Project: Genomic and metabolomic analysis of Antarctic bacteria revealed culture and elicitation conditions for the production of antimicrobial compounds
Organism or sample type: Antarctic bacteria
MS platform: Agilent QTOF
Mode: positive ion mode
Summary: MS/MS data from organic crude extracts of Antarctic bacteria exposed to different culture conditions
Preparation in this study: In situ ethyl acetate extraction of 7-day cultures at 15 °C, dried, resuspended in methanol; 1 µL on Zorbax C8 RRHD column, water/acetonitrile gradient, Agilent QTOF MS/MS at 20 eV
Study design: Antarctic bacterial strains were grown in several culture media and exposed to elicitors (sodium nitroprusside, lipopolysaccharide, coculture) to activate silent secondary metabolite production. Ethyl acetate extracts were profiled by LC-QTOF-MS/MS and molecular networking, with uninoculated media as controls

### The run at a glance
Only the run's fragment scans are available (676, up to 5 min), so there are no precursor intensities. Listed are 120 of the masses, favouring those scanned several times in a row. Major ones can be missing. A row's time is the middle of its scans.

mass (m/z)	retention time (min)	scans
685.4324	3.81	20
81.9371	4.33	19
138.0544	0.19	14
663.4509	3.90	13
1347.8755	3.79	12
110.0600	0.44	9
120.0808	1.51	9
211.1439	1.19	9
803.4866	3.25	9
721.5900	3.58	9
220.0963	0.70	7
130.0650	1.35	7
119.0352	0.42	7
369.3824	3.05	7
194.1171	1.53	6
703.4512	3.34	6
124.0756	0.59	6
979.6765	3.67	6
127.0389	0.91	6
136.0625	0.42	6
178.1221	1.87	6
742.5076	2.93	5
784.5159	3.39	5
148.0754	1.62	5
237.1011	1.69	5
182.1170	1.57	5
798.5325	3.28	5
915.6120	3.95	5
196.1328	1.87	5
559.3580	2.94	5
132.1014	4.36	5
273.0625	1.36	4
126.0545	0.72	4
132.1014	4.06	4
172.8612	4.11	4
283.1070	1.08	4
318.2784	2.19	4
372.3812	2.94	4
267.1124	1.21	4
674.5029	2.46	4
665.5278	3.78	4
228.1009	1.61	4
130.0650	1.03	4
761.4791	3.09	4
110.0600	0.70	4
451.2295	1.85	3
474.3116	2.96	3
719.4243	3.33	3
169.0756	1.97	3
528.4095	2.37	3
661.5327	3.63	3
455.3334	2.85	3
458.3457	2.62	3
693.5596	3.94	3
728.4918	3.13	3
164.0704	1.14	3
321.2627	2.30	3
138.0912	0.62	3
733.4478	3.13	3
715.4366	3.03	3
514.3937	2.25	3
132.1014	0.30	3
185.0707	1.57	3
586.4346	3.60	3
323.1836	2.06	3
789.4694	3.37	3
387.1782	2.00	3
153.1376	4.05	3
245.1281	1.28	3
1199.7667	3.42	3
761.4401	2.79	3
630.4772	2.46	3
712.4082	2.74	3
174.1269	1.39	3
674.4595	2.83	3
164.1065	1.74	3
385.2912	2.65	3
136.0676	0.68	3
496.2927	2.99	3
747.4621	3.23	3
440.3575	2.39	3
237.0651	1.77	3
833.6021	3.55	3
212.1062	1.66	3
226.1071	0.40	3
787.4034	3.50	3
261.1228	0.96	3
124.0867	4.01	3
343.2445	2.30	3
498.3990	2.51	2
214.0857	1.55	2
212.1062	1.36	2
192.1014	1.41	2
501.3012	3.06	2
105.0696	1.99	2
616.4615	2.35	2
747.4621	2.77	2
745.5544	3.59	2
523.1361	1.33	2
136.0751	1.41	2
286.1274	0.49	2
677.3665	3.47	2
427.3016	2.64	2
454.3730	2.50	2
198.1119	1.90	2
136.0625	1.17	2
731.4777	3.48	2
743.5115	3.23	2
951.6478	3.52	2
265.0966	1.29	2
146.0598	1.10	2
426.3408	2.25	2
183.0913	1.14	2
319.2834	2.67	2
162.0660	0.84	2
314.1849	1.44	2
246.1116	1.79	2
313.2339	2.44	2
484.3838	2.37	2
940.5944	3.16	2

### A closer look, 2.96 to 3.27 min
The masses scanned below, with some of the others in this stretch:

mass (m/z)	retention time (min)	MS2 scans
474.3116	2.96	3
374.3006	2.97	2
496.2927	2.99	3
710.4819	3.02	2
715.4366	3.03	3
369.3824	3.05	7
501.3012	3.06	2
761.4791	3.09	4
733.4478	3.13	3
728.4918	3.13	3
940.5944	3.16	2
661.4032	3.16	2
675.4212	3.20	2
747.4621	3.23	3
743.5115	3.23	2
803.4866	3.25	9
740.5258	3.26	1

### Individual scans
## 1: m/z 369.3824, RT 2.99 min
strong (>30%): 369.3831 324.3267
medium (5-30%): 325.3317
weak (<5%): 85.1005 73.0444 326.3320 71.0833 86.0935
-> Likely Stearamidopropyl dimethylamine, CCCCCCCCCCCCCCCCCC(=O)NCCCN(C)C or a close isomer (C23H48N2O, [M+H]+).
Annotated peaks: m/z 369.3831 C23H49N2O+ (precursor); m/z 324.3267 C21H42NO+ (loss of C2H7N); m/z 85.1005 C6H13+

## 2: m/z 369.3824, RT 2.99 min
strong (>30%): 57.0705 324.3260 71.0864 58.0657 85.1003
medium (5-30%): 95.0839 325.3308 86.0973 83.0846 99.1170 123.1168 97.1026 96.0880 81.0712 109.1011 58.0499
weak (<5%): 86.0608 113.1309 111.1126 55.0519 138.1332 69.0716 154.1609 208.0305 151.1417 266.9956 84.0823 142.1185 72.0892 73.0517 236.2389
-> C23H49N2O+; most likely C23H48N2O as [M+H]+. No structure assigned. A better scan would help confirm this.
Chance of each structure for C23H48N2O [M+H]+: 0.44 Stearamidopropyl dimethylamine, CCCCCCCCCCCCCCCCCC(=O)NCCCN(C)C; 0.24 N-[3-(dimethylamino)propyl]-16-methylheptadecanamide, CC(C)CCCCCCCCCCCCCCC(=O)NCCCN(C)C; 0.32 something else
Annotated peaks: m/z 324.3260 C21H42NO+ (loss of C2H7N); m/z 123.1168 C9H15+; m/z 113.1309 C8H17+; m/z 109.1011 C8H13+; m/z 99.1170 C7H15+; m/z 95.0839 C7H11+; m/z 86.0973 C5H12N+; m/z 86.0608 C4H8NO+; m/z 85.1003 C6H13+; m/z 83.0846 C6H11+; m/z 81.0712 C6H9+; m/z 71.0864 C5H11+; m/z 58.0657 C3H8N+; m/z 57.0705 C4H9+

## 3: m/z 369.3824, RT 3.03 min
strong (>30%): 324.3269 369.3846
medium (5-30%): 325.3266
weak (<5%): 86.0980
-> Likely Stearamidopropyl dimethylamine, CCCCCCCCCCCCCCCCCC(=O)NCCCN(C)C or a close isomer (C23H48N2O, [M+H]+).
Annotated peaks: m/z 369.3846 C23H49N2O+ (precursor); m/z 324.3269 C21H42NO+ (loss of C2H7N)

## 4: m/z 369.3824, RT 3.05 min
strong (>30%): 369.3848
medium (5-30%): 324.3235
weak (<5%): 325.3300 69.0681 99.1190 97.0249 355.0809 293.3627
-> C23H49N2O+; most likely C23H48N2O as [M+H]+. No structure assigned.
Chance of each structure for C23H48N2O [M+H]+: 0.49 Stearamidopropyl dimethylamine, CCCCCCCCCCCCCCCCCC(=O)NCCCN(C)C; 0.13 N-[3-(dimethylamino)propyl]-16-methylheptadecanamide, CC(C)CCCCCCCCCCCCCCC(=O)NCCCN(C)C; 0.05 N-[1-(dimethylamino)propan-2-yl]octadecanamide, CCCCCCCCCCCCCCCCCC(=O)NC(C)CN(C)C; 0.33 something else
Annotated peaks: m/z 369.3848 C23H49N2O+ (precursor); m/z 324.3235 C21H42NO+ (loss of C2H7N); m/z 69.0681 C5H9+

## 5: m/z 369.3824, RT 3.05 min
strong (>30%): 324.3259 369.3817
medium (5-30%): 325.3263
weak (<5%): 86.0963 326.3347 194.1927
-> Likely Stearamidopropyl dimethylamine, CCCCCCCCCCCCCCCCCC(=O)NCCCN(C)C or a close isomer (C23H48N2O, [M+H]+).
Annotated peaks: m/z 369.3817 C23H49N2O+ (precursor); m/z 324.3259 C21H42NO+ (loss of C2H7N); m/z 86.0963 C5H12N+

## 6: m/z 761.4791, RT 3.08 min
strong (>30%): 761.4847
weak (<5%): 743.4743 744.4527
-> Tentatively COC1CC(CCC2CCC(C)C(C(C)C(=O)O)O2)OC2(OC(C)(C3CCC(C)(C4OC(C5OC(O)(CO)C(C)CC5C)CC4C)O3)CC2C)C1C or a related isomer (C41H70O11, [M+Na]+). This ion alone may not settle the call.
Annotated peaks: m/z 761.4847 C41H70NaO11+ (precursor); m/z 743.4743 C41H68NaO10+ (loss of H2O)

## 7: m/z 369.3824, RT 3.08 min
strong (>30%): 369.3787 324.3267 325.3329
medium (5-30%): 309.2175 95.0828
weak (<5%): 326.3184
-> C23H49N2O+; most likely C23H48N2O as [M+H]+. No structure assigned.
Chance of each structure for C23H48N2O [M+H]+: 0.41 Stearamidopropyl dimethylamine, CCCCCCCCCCCCCCCCCC(=O)NCCCN(C)C; 0.18 N-[3-(dimethylamino)propyl]-16-methylheptadecanamide, CC(C)CCCCCCCCCCCCCCC(=O)NCCCN(C)C; 0.11 N-[1-(dimethylamino)propan-2-yl]octadecanamide, CCCCCCCCCCCCCCCCCC(=O)NC(C)CN(C)C; 0.03 N-[3-(ethylamino)propyl]octadecanamide, CCCCCCCCCCCCCCCCCC(=O)NCCCNCC; 0.27 something else
Annotated peaks: m/z 369.3787 C23H49N2O+ (precursor); m/z 324.3267 C21H42NO+ (loss of C2H7N)

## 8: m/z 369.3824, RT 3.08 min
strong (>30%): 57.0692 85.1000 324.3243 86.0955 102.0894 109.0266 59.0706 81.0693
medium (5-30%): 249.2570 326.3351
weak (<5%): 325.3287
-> C23H49N2O+; most likely C23H48N2O as [M+H]+. No structure assigned.
Chance of each structure for C23H48N2O [M+H]+: 0.49 Stearamidopropyl dimethylamine, CCCCCCCCCCCCCCCCCC(=O)NCCCN(C)C; 0.27 N-[3-(dimethylamino)propyl]-16-methylheptadecanamide, CC(C)CCCCCCCCCCCCCCC(=O)NCCCN(C)C; 0.24 something else
Annotated peaks: m/z 324.3243 C21H42NO+ (loss of C2H7N); m/z 102.0894 C5H12NO+; m/z 86.0955 C5H12N+; m/z 85.1000 C6H13+; m/z 81.0693 C6H9+; m/z 57.0692 C4H9+

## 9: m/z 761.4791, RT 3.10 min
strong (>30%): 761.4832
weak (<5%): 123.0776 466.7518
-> Tentatively COCC1(O)OC(C2CC(C)C(C3(C)CCC(C4(C)CC(C)C5(OC(CC6CCC(C)C(C(C)C(=O)O)O6)CC(OC)C5C)O4)O3)O2)C(C)CC1C or a related isomer (C41H70O11, [M+Na]+). This ion alone may not settle the call.
Annotated peaks: m/z 761.4832 C41H70NaO11+ (precursor); m/z 123.0776 C6H12NaO+

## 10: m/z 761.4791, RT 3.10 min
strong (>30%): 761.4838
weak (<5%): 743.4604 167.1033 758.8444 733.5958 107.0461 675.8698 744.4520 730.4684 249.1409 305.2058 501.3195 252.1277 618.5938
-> Ion formula probably C41H70NaO11+. This ion alone may not settle the call.

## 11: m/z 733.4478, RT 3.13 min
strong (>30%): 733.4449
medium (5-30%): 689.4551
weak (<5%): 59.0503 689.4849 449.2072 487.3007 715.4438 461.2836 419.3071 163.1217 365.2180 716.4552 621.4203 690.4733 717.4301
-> Neutral losses: CO2 to 689.4551. By mass alone: 59.0503 C3H7O+.

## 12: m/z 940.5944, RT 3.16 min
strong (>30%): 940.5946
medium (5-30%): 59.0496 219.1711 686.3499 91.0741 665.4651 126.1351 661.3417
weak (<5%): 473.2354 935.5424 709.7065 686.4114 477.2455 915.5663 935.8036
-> By mass alone: 91.0741 C4H11O2+, 59.0496 C3H7O+.

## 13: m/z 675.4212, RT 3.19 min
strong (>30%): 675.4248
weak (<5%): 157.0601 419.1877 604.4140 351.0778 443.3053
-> Ion formula probably C40H60NaO7+. A better scan would help confirm this.

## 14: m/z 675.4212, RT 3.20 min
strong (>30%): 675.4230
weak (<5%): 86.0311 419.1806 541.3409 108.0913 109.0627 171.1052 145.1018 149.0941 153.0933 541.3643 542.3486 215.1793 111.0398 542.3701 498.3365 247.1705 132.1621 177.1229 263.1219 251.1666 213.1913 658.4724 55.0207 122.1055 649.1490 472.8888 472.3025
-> C40H60NaO7+; most likely C40H60O7 as [M+Na]+. No structure assigned. A better scan would help confirm this.
Annotated peaks: m/z 675.4230 C40H60NaO7+ (precursor); m/z 419.1806 C24H28NaO5+; m/z 263.1219 C13H20NaO4+; m/z 247.1705 C16H23O2+; m/z 215.1793 C16H23+; m/z 177.1229 C10H18NaO+; m/z 145.1018 C11H13+; m/z 111.0398 C4H8NaO2+; m/z 109.0627 C5H10NaO+

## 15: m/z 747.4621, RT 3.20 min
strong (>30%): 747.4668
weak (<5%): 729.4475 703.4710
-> Likely Nigericin, COC1CC(CC2CCC(C)C(C(C)C(=O)O)O2)OC2(OC(C)(C3CCC(C)(C4OC(C5OC(O)(CO)C(C)CC5C)CC4C)O3)CC2C)C1C or a close isomer (C40H68O11, [M+Na]+).
Chance of each structure for C40H68O11 [M+Na]+: 0.22 Nigericin, COC1CC(CC2CCC(C)C(C(C)C(=O)O)O2)OC2(OC(C)(C3CCC(C)(C4OC(C5OC(O)(CO)C(C)CC5C)CC4C)O3)CC2C)C1C; 0.04 COC1CC(CC(O)CCC(C)=CC(C)C(=O)O)OC2(OC(C)(C3CCC(C)(C4OC(C5OC(O)(CO)C(C)CC5C)CC4C)O3)CC2C)C1C; 0.74 something else
Annotated peaks: m/z 747.4668 C40H68NaO11+ (precursor); m/z 729.4475 C40H66NaO10+ (loss of H2O); m/z 703.4710 C39H68NaO9+ (loss of CO2)

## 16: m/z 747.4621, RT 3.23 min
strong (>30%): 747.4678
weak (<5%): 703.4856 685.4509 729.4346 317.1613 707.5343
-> Ion formula C40H68NaO11+; adduct and structure open. A better scan would help confirm this.

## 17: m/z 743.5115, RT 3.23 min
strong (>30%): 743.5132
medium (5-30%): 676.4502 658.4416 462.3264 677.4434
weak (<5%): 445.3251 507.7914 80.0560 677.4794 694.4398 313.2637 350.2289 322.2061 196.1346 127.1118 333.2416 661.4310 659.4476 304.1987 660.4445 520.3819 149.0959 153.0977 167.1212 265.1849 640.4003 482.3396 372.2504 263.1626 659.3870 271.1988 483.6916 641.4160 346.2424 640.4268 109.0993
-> Ion formula probably C40H72NO11+. What was isolated is the M+1 isotope of that ion.

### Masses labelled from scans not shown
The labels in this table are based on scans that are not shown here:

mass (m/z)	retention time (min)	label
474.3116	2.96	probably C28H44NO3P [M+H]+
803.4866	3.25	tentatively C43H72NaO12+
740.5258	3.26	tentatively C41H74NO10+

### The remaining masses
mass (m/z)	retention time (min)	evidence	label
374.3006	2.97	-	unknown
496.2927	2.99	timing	probably [M+Na]+ of the molecule that gives 474.3116 (C28H44NO3P)
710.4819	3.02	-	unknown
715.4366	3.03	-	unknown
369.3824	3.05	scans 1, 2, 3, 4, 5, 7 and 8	likely Stearamidopropyl dimethylamine or an isomer, C23H48N2O [M+H]+, usually a lab contaminant
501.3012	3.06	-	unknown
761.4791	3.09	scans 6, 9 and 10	tentatively COC1CC(CCC2CCC(C)C(C(C)C(=O)O)O2)OC2(OC(C)(C3CCC(C)(C4OC(C5OC(O)(CO)C(C)CC5C)CC4C)O3)CC2C)C1C or an isomer, C41H70O11 [M+Na]+
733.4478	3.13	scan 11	unknown
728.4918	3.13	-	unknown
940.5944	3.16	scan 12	unknown
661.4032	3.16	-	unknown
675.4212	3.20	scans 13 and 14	probably C40H60O7 [M+Na]+
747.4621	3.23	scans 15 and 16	likely Nigericin or an isomer, C40H68O11 [M+Na]+
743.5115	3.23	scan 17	perhaps an isotope peak of C40H72NO11+

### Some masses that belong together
- At 2.96 min, 2 masses probably come from one molecule, C28H44NO3P: 474.3116 [M+H]+ and 496.2927 [M+Na]+.